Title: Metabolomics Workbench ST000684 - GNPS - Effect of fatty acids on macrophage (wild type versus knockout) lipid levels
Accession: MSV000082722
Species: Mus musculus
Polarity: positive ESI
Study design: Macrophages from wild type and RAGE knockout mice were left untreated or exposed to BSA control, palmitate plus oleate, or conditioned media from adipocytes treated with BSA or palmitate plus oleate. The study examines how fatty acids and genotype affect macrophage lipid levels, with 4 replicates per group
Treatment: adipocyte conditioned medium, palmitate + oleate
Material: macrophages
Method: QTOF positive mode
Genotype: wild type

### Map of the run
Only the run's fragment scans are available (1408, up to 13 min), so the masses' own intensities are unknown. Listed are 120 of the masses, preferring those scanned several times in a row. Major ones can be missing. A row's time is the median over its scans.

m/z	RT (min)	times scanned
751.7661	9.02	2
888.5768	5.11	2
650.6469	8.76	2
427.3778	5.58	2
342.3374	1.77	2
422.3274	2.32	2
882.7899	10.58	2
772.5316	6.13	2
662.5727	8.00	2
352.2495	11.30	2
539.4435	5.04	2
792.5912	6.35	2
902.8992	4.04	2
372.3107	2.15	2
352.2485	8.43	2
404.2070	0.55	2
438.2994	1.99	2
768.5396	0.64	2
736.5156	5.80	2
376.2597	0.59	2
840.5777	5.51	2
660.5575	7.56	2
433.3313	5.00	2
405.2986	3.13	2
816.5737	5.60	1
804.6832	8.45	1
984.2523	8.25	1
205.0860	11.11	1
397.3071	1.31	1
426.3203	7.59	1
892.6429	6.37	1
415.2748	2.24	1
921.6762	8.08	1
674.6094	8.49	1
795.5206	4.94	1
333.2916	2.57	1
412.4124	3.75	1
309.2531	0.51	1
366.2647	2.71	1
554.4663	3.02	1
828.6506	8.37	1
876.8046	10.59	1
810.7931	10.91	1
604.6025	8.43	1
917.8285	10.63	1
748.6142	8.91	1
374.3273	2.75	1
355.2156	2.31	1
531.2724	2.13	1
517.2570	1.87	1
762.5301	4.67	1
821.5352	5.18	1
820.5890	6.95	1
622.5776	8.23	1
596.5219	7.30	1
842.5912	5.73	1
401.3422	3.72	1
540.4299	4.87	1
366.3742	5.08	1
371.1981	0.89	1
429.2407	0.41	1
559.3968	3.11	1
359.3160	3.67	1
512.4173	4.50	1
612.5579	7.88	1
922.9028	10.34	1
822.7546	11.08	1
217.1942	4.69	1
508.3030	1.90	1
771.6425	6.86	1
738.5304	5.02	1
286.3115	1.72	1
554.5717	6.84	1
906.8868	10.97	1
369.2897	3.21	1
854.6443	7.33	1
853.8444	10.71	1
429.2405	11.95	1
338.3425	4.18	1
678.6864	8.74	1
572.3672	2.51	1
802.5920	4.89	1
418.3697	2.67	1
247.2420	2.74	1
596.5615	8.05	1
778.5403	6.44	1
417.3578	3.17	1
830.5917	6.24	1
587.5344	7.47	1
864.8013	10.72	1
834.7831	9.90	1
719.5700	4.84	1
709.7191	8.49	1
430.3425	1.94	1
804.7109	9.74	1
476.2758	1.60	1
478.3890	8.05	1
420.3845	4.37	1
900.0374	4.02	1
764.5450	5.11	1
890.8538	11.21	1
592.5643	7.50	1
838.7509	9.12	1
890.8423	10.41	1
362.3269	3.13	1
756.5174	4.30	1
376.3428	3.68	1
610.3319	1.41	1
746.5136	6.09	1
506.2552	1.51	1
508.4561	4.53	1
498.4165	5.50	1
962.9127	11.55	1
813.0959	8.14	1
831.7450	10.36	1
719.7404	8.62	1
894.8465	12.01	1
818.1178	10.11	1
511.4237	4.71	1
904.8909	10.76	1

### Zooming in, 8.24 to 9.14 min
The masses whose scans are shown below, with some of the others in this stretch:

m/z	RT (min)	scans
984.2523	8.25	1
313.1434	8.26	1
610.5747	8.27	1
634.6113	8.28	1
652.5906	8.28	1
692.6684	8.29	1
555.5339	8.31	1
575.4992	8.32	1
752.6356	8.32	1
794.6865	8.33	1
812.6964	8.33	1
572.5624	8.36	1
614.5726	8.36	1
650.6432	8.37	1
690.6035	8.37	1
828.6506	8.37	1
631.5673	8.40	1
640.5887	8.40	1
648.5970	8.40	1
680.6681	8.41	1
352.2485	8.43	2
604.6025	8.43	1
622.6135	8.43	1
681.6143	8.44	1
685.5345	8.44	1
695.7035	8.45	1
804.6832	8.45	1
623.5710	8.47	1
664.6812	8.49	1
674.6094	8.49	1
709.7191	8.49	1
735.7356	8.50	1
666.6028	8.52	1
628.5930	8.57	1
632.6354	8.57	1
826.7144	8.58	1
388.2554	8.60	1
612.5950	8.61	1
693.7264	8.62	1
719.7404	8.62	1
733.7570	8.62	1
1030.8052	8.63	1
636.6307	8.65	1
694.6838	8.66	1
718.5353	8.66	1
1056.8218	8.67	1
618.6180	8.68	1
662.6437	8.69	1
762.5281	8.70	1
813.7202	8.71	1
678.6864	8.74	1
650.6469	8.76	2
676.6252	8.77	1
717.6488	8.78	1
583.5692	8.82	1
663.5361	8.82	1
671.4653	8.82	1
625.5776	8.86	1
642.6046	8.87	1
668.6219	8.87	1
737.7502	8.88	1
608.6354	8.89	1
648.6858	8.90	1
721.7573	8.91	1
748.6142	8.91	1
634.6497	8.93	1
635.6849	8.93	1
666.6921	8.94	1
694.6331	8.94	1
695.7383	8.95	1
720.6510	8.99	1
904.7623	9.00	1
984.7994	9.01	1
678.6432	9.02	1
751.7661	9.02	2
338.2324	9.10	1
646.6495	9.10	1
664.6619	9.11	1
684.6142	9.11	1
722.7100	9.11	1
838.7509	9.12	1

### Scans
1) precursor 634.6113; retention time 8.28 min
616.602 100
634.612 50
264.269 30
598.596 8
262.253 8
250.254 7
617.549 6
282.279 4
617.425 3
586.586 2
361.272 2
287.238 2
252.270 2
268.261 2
C41H80NO3+; most likely C41H79NO3 as [M+H]+. No structure assigned. Confidence 0.96.
Peak formulas, by exact mass: 250.254 C17H32N+; 262.253 C18H32N+; 264.269 C18H34N+; 616.602 C41H78NO2+ loss of H2O; 634.612 precursor

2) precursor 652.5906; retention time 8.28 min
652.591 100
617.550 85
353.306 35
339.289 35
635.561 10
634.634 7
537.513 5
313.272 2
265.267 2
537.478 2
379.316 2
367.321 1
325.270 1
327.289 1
DG 18:1_19:1, C40H74O5, [M+NH4]+; diacylglycerol by its class-specific fragments. Double-bond positions are not determined.
Peak formulas, by exact mass: 339.289 C21H39O3+; 353.306 C22H41O3+; 617.550 C40H73O4+ loss of H2O + NH3; 635.561 C40H75O5+ loss of NH3; 652.591 precursor

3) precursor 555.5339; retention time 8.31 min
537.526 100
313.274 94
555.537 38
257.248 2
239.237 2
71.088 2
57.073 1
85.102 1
The ion is C35H71O4+. Confidence 1.00. Class: Glycerolipids.
Peak formulas, by exact mass: 313.274 C19H37O3+; 537.526 C35H69O3+ loss of H2O; 555.537 precursor

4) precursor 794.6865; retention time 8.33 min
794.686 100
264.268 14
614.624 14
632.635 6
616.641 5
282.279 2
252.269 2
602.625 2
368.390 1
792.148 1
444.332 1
C48H92NO7+; most likely C48H93NO8 as [M+H-H2O]+. No structure assigned. Confidence 0.99.
Peak formulas, by exact mass: 252.269 C17H34N+; 264.268 C18H34N+; 282.279 C18H36NO+; 368.390 C24H50NO+; 444.332 C24H46NO6+; 602.625 C41H80NO+ loss of C7H12O6; 614.624 C42H80NO+ loss of C6H12O6; 616.641 C42H82NO+ loss of C6H10O6; 632.635 C42H82NO2+ loss of C6H10O5; 794.686 precursor

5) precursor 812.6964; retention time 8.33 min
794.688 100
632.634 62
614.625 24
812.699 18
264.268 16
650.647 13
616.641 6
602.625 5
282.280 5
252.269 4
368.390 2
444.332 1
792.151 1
Comes out with scan 4, and the two masses fit one molecule, C48H93NO8, as [M+H-H2O]+ there and [M+H]+ here. So this ion is probably C48H94NO8+.
Peak formulas, by exact mass: 264.268 C18H34N+; 282.280 C18H36NO+; 602.625 C41H80NO+; 614.625 C42H80NO+ loss of C6H14O7; 616.641 C42H82NO+ loss of C6H12O7; 632.634 C42H82NO2+ loss of C6H12O6; 650.647 C42H84NO3+ loss of C6H10O5; 794.688 C48H92NO7+ loss of H2O; 812.699 precursor

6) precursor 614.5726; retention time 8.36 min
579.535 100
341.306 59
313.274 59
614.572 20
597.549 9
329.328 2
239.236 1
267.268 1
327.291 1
Level 3: DG 16:0_18:0 | C37H72O5 | [M+NH4]+. Branching and the place of the chain on the backbone are not determined.
Peak formulas, by exact mass: 313.274 C19H37O3+; 341.306 C21H41O3+; 579.535 C37H71O4+ loss of H2O + NH3; 614.572 precursor

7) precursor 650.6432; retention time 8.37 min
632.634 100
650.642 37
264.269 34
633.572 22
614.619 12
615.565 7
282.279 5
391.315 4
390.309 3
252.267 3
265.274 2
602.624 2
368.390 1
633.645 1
The fragments point to ceramide: Cer 18:1;O2/24:0, C42H83NO3, [M+H]+. Double-bond positions are not determined.
Peak formulas, by exact mass: 264.269 C18H34N+; 282.279 C18H36NO+; 632.634 C42H82NO2+ loss of H2O; 650.642 precursor

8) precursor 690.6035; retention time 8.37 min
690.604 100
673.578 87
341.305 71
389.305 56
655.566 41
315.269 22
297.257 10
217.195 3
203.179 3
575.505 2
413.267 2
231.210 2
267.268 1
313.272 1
[M+NH4]+ of DG 18:0_22:4, C43H76O5 (rule-based lipid annotation). Double-bond positions are not determined.
Peak formulas, by exact mass: 297.257 C22H33+; 315.269 C22H35O+; 341.305 C21H41O3+; 389.305 C25H41O3+; 655.566 C43H75O4+ loss of H2O + NH3; 673.578 C43H77O5+ loss of NH3; 690.604 precursor

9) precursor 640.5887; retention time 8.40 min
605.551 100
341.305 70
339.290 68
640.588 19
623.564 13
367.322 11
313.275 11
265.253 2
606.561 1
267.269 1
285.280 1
DG 18:0_18:1, C39H74O5, [M+NH4]+; diacylglycerol by its class-specific fragments. Chain lengths come from the fragments; sn-positions and double-bond positions are open.
Peak formulas, by exact mass: 313.275 C19H37O3+; 339.290 C21H39O3+; 341.305 C21H41O3+; 367.322 C23H43O3+; 605.551 C39H73O4+ loss of H2O + NH3; 623.564 C39H75O5+ loss of NH3; 640.588 precursor

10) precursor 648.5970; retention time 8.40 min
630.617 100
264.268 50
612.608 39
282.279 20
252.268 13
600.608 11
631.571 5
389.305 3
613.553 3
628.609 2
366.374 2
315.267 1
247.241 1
Ion formula probably C41H78NO4+. Much of the strong signal is not assigned to this ion.

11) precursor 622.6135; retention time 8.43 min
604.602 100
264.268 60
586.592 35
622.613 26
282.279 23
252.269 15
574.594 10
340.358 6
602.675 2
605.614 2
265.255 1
Cer 18:1;O2/22:0, C40H79NO3, [M+H]+; ceramide by its class-specific fragments.
Peak formulas, by exact mass: 252.269 C17H34N+; 264.268 C18H34N+; 282.279 C18H36NO+; 340.358 C22H46NO+; 574.594 C39H76NO+ loss of CH4O2; 586.592 C40H76NO+ loss of 2 H2O; 604.602 C40H78NO2+ loss of H2O; 622.613 precursor

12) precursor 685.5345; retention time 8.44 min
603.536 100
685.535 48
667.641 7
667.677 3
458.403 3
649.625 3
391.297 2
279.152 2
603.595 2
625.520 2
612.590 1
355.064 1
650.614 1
Likely inorganic or metal-containing ion. Confidence 0.65.

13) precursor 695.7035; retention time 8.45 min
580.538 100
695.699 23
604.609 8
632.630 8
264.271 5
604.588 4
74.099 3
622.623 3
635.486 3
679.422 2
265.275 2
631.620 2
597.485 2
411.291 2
Likely inorganic or metal-containing ion. Confidence 0.80.

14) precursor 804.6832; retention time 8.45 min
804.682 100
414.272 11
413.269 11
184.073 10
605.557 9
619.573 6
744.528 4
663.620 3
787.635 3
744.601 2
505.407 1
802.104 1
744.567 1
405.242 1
Level 3: PC O-38:0 | C46H94NO7P | [M+H]+. Only the total of carbons and double bonds is known.
Peak formulas, by exact mass: 184.073 C5H15NO4P+; 804.682 precursor

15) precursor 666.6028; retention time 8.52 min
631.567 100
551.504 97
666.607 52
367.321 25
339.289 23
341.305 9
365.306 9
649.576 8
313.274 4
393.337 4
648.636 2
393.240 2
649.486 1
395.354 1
[M+NH4]+ of DG 38:2, C41H76O5 (rule-based lipid annotation).
Peak formulas, by exact mass: 313.274 C19H37O3+; 339.289 C21H39O3+; 341.305 C21H41O3+; 365.306 C23H41O3+; 367.321 C23H43O3+; 551.504 C35H67O4+ loss of C6H13NO; 631.567 C41H75O4+ loss of H2O + NH3; 649.576 C41H77O5+ loss of NH3; 666.607 precursor

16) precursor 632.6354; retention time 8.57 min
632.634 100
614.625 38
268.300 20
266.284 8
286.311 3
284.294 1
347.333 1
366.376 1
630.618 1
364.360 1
The ion is C42H82NO2+. Confidence 1.00.
Peak formulas, by exact mass: 266.284 C18H36N+; 268.300 C18H38N+; 286.311 C18H40NO+; 614.625 C42H80NO+ loss of H2O; 632.634 precursor

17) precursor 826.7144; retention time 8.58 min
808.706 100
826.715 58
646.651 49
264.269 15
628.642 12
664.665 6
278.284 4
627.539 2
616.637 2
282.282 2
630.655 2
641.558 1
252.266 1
C49H96NO8+; most likely C49H95NO8 as [M+H]+. No structure assigned. Confidence 0.99. Class: Sphingolipids.
Peak formulas, by exact mass: 264.269 C18H34N+; 278.284 C19H36N+; 628.642 C43H82NO+ loss of C6H14O7; 646.651 C43H84NO2+ loss of C6H12O6; 808.706 C49H94NO7+ loss of H2O; 826.715 precursor

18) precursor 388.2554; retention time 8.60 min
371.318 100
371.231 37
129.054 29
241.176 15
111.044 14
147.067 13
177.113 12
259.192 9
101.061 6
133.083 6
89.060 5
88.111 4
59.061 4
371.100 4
Ion formula probably C16H38NO9+.

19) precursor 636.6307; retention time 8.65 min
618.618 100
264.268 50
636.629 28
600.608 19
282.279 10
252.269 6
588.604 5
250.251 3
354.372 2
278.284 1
[M+H]+ of Cer 18:1;O2/23:0, C41H81NO3 (rule-based lipid annotation). Double-bond positions are not determined.
Peak formulas, by exact mass: 252.269 C17H34N+; 264.268 C18H34N+; 282.279 C18H36NO+; 600.608 C41H78NO+ loss of 2 H2O; 618.618 C41H80NO2+ loss of H2O; 636.629 precursor

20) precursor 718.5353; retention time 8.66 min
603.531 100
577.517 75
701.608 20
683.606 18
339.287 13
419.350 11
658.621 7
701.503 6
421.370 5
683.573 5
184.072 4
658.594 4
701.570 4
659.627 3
phosphatidylethanolamine; PE 34:1; C39H76NO8P; [M+H]+.
Peak formulas, by exact mass: 419.350 C27H47O3+; 421.370 C27H49O3+; 577.517 C37H69O4+ loss of C2H8NO4P

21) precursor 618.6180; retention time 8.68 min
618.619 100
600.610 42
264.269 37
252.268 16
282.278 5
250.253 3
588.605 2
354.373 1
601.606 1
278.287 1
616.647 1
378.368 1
Appears at about the same time as scan 19, and the two masses fit one molecule, C41H81NO3, as [M+H]+ there and [M+H-H2O]+ here. So this ion is probably C41H80NO2+.
Peak formulas, by exact mass: 250.253 C17H32N+; 252.268 C17H34N+; 264.269 C18H34N+; 282.278 C18H36NO+; 588.605 C40H78NO+ loss of CH2O; 600.610 C41H78NO+ loss of H2O; 618.619 precursor

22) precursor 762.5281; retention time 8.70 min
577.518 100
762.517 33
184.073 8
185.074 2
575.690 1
The ion is C40H77NO10P+. Confidence 1.00. Class: Glycerophospholipids.
Peak formulas, by exact mass: 184.073 C5H15NO4P+; 577.518 C37H69O4+ loss of C3H8NO6P

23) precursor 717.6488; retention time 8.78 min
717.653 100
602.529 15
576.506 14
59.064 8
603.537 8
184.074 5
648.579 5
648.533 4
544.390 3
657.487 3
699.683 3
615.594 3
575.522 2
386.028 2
No annotation.

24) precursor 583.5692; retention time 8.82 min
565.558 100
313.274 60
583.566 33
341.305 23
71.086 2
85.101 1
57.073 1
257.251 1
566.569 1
The ion is C37H75O4+. Confidence 1.00. Class: Glycerolipids.
Peak formulas, by exact mass: 313.274 C19H37O3+; 341.305 C21H41O3+; 565.558 C37H73O3+ loss of H2O; 583.566 precursor

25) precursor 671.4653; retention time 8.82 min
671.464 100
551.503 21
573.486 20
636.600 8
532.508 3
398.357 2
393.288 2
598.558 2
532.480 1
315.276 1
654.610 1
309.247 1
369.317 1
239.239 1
Likely the lipid PA 34:3 (C37H67O8P, [M+H]+). Confidence 0.76.
Peak formulas, by exact mass: 551.503 C35H67O4+ loss of C2HO4P; 573.486 C37H65O4+ loss of H3PO4; 671.464 precursor

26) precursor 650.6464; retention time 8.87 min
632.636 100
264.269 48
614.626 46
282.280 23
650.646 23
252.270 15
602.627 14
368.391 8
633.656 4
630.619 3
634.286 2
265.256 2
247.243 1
ceramide; Cer 18:1;O2/24:0; C42H83NO3; [M+H]+.
Peak formulas, by exact mass: 252.270 C17H34N+; 264.269 C18H34N+; 282.280 C18H36NO+; 368.391 C24H50NO+; 602.627 C41H80NO+ loss of CH4O2; 614.626 C42H80NO+ loss of 2 H2O; 632.636 C42H82NO2+ loss of H2O; 650.646 precursor

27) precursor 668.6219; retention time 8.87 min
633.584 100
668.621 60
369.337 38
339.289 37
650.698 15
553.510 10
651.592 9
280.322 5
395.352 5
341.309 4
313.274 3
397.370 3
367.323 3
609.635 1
[M+NH4]+ of DG 18:1_20:0, C41H78O5 (rule-based lipid annotation). Chain lengths come from the fragments; sn-positions and double-bond positions are open.
Peak formulas, by exact mass: 339.289 C21H39O3+; 369.337 C23H45O3+; 395.352 C25H47O3+; 633.584 C41H77O4+ loss of H2O + NH3; 651.592 C41H79O5+ loss of NH3; 668.621 precursor

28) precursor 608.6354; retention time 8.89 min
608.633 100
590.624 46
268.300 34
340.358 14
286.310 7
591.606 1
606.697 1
C40H82NO2+; most likely C40H81NO2 as [M+H]+. No structure assigned. Confidence 1.00. Class: Fatty Acyls.
Peak formulas, by exact mass: 268.300 C18H38N+; 286.310 C18H40NO+; 340.358 C22H46NO+; 590.624 C40H80NO+ loss of H2O; 608.633 precursor

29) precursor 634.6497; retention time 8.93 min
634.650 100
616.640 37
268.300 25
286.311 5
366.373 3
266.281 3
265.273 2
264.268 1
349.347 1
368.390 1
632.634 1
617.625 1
The ion is C42H84NO2+. Confidence 1.00.
Peak formulas, by exact mass: 268.300 C18H38N+; 286.311 C18H40NO+; 366.373 C24H48NO+; 616.640 C42H82NO+ loss of H2O; 634.650 precursor

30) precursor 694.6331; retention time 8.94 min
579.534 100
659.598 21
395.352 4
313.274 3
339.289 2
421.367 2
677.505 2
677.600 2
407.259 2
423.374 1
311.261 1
C43H84NO5+; most likely C43H80O5 as [M+NH4]+. No structure assigned. Confidence 0.97. Class: Glycerolipids.
Peak formulas, by exact mass: 579.534 C37H71O4+ loss of C6H13NO; 659.598 C43H79O4+ loss of H2O + NH3

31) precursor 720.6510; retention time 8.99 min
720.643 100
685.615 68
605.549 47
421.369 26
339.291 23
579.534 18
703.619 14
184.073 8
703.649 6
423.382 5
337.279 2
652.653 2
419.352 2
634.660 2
The fragments point to diacylglycerol: DG 18:1_24:2, C45H82O5, [M+NH4]+.
Peak formulas, by exact mass: 339.291 C21H39O3+; 421.369 C27H49O3+; 423.382 C27H51O3+; 579.534 C37H71O4+ loss of C8H15NO; 605.549 C39H73O4+ loss of C6H13NO; 685.615 C45H81O4+ loss of H2O + NH3; 720.643 precursor

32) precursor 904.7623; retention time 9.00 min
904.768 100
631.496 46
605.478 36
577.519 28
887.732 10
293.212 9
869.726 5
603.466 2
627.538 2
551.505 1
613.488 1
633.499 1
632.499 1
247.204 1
Level 4: C55H98O8 | [M+NH4]+.
Peak formulas, by exact mass: 293.212 C18H29O3+; 577.519 C37H69O4+; 605.478 C37H65O6+; 631.496 C39H67O6+; 869.726 C55H97O7+ loss of H2O + NH3; 887.732 C55H99O8+ loss of NH3; 904.768 precursor

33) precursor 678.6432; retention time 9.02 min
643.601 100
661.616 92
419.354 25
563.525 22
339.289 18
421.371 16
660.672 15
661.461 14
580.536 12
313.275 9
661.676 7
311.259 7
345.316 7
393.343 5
Tentative formulas, best first: C43H84NO4+, score 0.87. If C43H84NO4+: fragments: 661.616 C43H81O4+, 643.601 C43H79O3+, 345.316 C24H41O+, 339.289 C21H39O3+, 313.275 C19H37O3+, 311.259 C19H35O3+. Neutral losses: NH3 to 661.616.

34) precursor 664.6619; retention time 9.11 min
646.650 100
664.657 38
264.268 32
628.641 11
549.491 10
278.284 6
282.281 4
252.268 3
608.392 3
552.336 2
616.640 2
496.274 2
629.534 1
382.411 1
Lipid: Cer 18:1;O2/25:0 (C43H85NO3, [M+H]+). Double-bond positions are not determined.
Peak formulas, by exact mass: 264.268 C18H34N+; 278.284 C19H36N+; 628.641 C43H82NO+ loss of 2 H2O; 646.650 C43H84NO2+ loss of H2O; 664.657 precursor

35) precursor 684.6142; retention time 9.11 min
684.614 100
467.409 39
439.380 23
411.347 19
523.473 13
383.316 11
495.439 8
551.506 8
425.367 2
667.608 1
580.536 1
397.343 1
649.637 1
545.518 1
Lipid: TG 38:0 (C41H78O6, [M+NH4]+).
Peak formulas, by exact mass: 383.316 C23H43O4+; 411.347 C25H47O4+; 439.380 C27H51O4+; 467.409 C29H55O4+; 495.439 C31H59O4+ loss of C10H23NO2; 523.473 C33H63O4+ loss of C8H19NO2; 684.614 precursor

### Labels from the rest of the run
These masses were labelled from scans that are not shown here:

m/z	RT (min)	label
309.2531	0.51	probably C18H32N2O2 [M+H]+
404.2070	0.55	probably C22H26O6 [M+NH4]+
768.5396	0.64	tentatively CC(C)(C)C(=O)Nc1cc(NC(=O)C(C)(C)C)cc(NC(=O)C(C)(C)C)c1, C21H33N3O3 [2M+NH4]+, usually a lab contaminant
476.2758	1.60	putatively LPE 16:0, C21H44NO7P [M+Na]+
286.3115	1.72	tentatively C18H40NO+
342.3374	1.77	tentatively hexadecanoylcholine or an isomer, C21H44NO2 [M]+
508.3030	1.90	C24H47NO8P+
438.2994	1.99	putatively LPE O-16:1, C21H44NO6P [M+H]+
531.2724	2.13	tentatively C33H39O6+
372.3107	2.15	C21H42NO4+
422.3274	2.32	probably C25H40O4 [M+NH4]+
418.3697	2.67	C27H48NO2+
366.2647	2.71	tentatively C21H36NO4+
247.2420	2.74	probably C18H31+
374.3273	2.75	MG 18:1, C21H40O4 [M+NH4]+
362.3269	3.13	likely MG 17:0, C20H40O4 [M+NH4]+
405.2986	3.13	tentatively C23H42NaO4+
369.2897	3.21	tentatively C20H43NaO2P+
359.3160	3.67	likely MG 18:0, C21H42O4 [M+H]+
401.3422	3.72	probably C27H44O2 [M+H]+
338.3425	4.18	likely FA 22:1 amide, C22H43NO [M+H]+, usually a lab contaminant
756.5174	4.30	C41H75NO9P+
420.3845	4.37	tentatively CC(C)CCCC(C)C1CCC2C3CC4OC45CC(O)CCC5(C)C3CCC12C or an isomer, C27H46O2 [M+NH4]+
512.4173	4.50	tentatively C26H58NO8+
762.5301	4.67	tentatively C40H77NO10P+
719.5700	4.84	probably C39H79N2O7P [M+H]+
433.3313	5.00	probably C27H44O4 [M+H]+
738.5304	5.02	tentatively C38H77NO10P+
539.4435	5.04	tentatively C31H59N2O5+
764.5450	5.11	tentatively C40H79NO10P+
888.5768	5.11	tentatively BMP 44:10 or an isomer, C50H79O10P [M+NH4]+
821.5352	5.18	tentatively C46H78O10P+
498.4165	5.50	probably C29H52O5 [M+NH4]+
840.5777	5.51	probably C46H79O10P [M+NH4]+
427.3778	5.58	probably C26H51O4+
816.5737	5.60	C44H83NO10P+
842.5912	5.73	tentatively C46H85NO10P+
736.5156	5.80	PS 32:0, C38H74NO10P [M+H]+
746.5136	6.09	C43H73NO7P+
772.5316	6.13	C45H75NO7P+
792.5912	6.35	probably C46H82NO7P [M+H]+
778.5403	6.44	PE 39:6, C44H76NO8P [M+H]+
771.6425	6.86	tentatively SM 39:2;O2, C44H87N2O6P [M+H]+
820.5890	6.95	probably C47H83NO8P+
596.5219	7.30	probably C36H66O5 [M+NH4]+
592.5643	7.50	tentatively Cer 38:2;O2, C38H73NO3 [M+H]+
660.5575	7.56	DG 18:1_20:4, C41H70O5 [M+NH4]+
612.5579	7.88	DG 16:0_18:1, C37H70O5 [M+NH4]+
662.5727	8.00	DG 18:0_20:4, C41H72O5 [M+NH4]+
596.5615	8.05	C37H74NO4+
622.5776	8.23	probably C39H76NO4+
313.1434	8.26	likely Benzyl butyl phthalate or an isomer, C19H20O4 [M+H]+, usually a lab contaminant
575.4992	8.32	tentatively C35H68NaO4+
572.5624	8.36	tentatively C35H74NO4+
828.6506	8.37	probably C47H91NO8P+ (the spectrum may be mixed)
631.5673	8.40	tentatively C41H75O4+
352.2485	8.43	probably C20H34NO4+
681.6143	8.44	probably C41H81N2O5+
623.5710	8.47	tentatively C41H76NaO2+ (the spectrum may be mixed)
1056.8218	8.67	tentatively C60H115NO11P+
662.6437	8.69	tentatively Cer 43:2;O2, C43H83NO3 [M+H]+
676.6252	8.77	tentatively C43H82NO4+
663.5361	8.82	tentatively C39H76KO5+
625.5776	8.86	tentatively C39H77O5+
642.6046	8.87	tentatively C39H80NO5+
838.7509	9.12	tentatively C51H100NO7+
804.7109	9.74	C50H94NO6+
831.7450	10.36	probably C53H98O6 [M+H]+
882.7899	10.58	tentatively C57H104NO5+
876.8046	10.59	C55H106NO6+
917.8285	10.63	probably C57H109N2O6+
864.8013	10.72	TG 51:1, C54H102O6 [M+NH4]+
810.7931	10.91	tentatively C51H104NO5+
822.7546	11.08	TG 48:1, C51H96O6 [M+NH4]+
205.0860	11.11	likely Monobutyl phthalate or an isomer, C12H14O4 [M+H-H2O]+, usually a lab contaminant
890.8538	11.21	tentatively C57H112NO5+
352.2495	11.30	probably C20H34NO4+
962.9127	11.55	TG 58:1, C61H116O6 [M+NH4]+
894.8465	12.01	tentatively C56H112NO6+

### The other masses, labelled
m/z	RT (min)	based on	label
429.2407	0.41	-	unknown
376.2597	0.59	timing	probably [M+H]+ of the molecule that gives 768.5396 (C21H33N3O3), usually a lab contaminant
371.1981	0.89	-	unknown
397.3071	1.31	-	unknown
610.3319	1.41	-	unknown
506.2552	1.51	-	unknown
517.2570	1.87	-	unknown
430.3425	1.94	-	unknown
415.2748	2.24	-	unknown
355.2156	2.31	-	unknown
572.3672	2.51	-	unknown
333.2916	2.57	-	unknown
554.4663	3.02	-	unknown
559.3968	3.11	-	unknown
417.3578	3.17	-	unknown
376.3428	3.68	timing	probably [M+NH4]+ of the molecule that gives 359.3160 (likely MG 18:0)
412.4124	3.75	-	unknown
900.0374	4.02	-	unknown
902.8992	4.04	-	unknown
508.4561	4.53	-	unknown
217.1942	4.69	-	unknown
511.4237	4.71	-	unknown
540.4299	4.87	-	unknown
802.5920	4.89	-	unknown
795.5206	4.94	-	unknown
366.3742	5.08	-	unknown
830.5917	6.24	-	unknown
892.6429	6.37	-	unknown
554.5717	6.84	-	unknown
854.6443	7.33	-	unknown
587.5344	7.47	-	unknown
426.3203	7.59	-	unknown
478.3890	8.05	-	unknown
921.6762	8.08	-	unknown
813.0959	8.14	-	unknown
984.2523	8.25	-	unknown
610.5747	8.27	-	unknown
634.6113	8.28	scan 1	probably C41H79NO3 [M+H]+
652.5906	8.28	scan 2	DG 18:1_19:1, C40H74O5 [M+NH4]+
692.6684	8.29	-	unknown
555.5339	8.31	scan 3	C35H71O4+
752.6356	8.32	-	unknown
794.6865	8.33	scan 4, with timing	probably [M+H-H2O]+ of the molecule that gives 812.6964 (C48H93NO8)
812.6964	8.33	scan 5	probably C48H93NO8 [M+H]+
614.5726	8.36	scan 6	DG 16:0_18:0, C37H72O5 [M+NH4]+
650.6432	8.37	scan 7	Cer 18:1;O2/24:0, C42H83NO3 [M+H]+
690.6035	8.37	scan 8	DG 18:0_22:4, C43H76O5 [M+NH4]+
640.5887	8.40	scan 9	DG 18:0_18:1, C39H74O5 [M+NH4]+
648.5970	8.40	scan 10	tentatively C41H78NO4+ (the spectrum may be mixed)
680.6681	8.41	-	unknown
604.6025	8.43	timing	probably [M+H-H2O]+ of the molecule that gives 622.6135 (Cer 18:1;O2/22:0)
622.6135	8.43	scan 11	Cer 18:1;O2/22:0, C40H79NO3 [M+H]+
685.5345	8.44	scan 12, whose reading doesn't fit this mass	unknown
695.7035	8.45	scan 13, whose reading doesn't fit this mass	unknown
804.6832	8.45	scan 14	PC O-38:0, C46H94NO7P [M+H]+
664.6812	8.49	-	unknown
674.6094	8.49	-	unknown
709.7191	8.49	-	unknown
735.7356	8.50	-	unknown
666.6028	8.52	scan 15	DG 38:2, C41H76O5 [M+NH4]+
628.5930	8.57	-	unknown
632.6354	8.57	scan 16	C42H82NO2+
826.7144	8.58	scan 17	probably C49H95NO8 [M+H]+
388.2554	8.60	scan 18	tentatively C16H38NO9+
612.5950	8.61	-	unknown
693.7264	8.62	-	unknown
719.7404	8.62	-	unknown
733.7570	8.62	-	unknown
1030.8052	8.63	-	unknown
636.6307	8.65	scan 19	Cer 18:1;O2/23:0, C41H81NO3 [M+H]+
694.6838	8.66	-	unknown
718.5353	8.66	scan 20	PE 34:1, C39H76NO8P [M+H]+
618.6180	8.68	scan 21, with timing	probably [M+H-H2O]+ of the molecule that gives 636.6307 (Cer 18:1;O2/23:0)
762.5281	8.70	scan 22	C40H77NO10P+
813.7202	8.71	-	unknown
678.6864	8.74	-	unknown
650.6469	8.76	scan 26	Cer 18:1;O2/24:0, C42H83NO3 [M+H]+
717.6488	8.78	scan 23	unknown
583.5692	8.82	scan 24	C37H75O4+
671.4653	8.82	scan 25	likely PA 34:3, C37H67O8P [M+H]+
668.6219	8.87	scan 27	DG 18:1_20:0, C41H78O5 [M+NH4]+
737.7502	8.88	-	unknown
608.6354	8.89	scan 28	probably C40H81NO2 [M+H]+
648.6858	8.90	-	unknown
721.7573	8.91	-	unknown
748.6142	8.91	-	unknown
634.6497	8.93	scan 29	C42H84NO2+
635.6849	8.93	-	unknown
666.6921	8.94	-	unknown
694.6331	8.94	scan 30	probably C43H80O5 [M+NH4]+
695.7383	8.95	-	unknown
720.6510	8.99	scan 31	DG 18:1_24:2, C45H82O5 [M+NH4]+
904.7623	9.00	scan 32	probably C55H98O8 [M+NH4]+
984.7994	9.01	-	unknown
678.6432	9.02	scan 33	unknown
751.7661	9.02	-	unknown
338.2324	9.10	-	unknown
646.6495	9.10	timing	probably [M+H-H2O]+ of the molecule that gives 664.6619 (Cer 18:1;O2/25:0)
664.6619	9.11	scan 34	Cer 18:1;O2/25:0, C43H85NO3 [M+H]+
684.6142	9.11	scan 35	TG 38:0, C41H78O6 [M+NH4]+
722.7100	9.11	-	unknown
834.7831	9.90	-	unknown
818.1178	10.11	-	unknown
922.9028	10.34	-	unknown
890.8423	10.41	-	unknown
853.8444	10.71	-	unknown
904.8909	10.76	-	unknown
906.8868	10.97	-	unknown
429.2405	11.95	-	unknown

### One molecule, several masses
- At 0.64 min, 2 masses probably come from one molecule, tentatively CC(C)(C)C(=O)Nc1cc(NC(=O)C(C)(C)C)cc(NC(=O)C(C)(C)C)c1 (C21H33N3O3), usually a lab contaminant: 768.5396 [2M+NH4]+ and 376.2597 [M+H]+.
- At 3.67 min, 2 masses probably come from one molecule, likely MG 18:0 (C21H42O4): 359.3160 [M+H]+ and 376.3428 [M+NH4]+.
- At 8.33 min, 2 masses probably come from one molecule, C48H93NO8: 812.6964 [M+H]+ and 794.6865 [M+H-H2O]+.
- At 8.43 min, 2 masses probably come from one molecule, Cer 18:1;O2/22:0 (C40H79NO3): 622.6135 [M+H]+ and 604.6025 [M+H-H2O]+.
- At 8.65 min, 2 masses probably come from one molecule, Cer 18:1;O2/23:0 (C41H81NO3): 636.6307 [M+H]+ and 618.6180 [M+H-H2O]+.
- At 9.11 min, 2 masses probably come from one molecule, Cer 18:1;O2/25:0 (C43H85NO3): 664.6619 [M+H]+ and 646.6495 [M+H-H2O]+.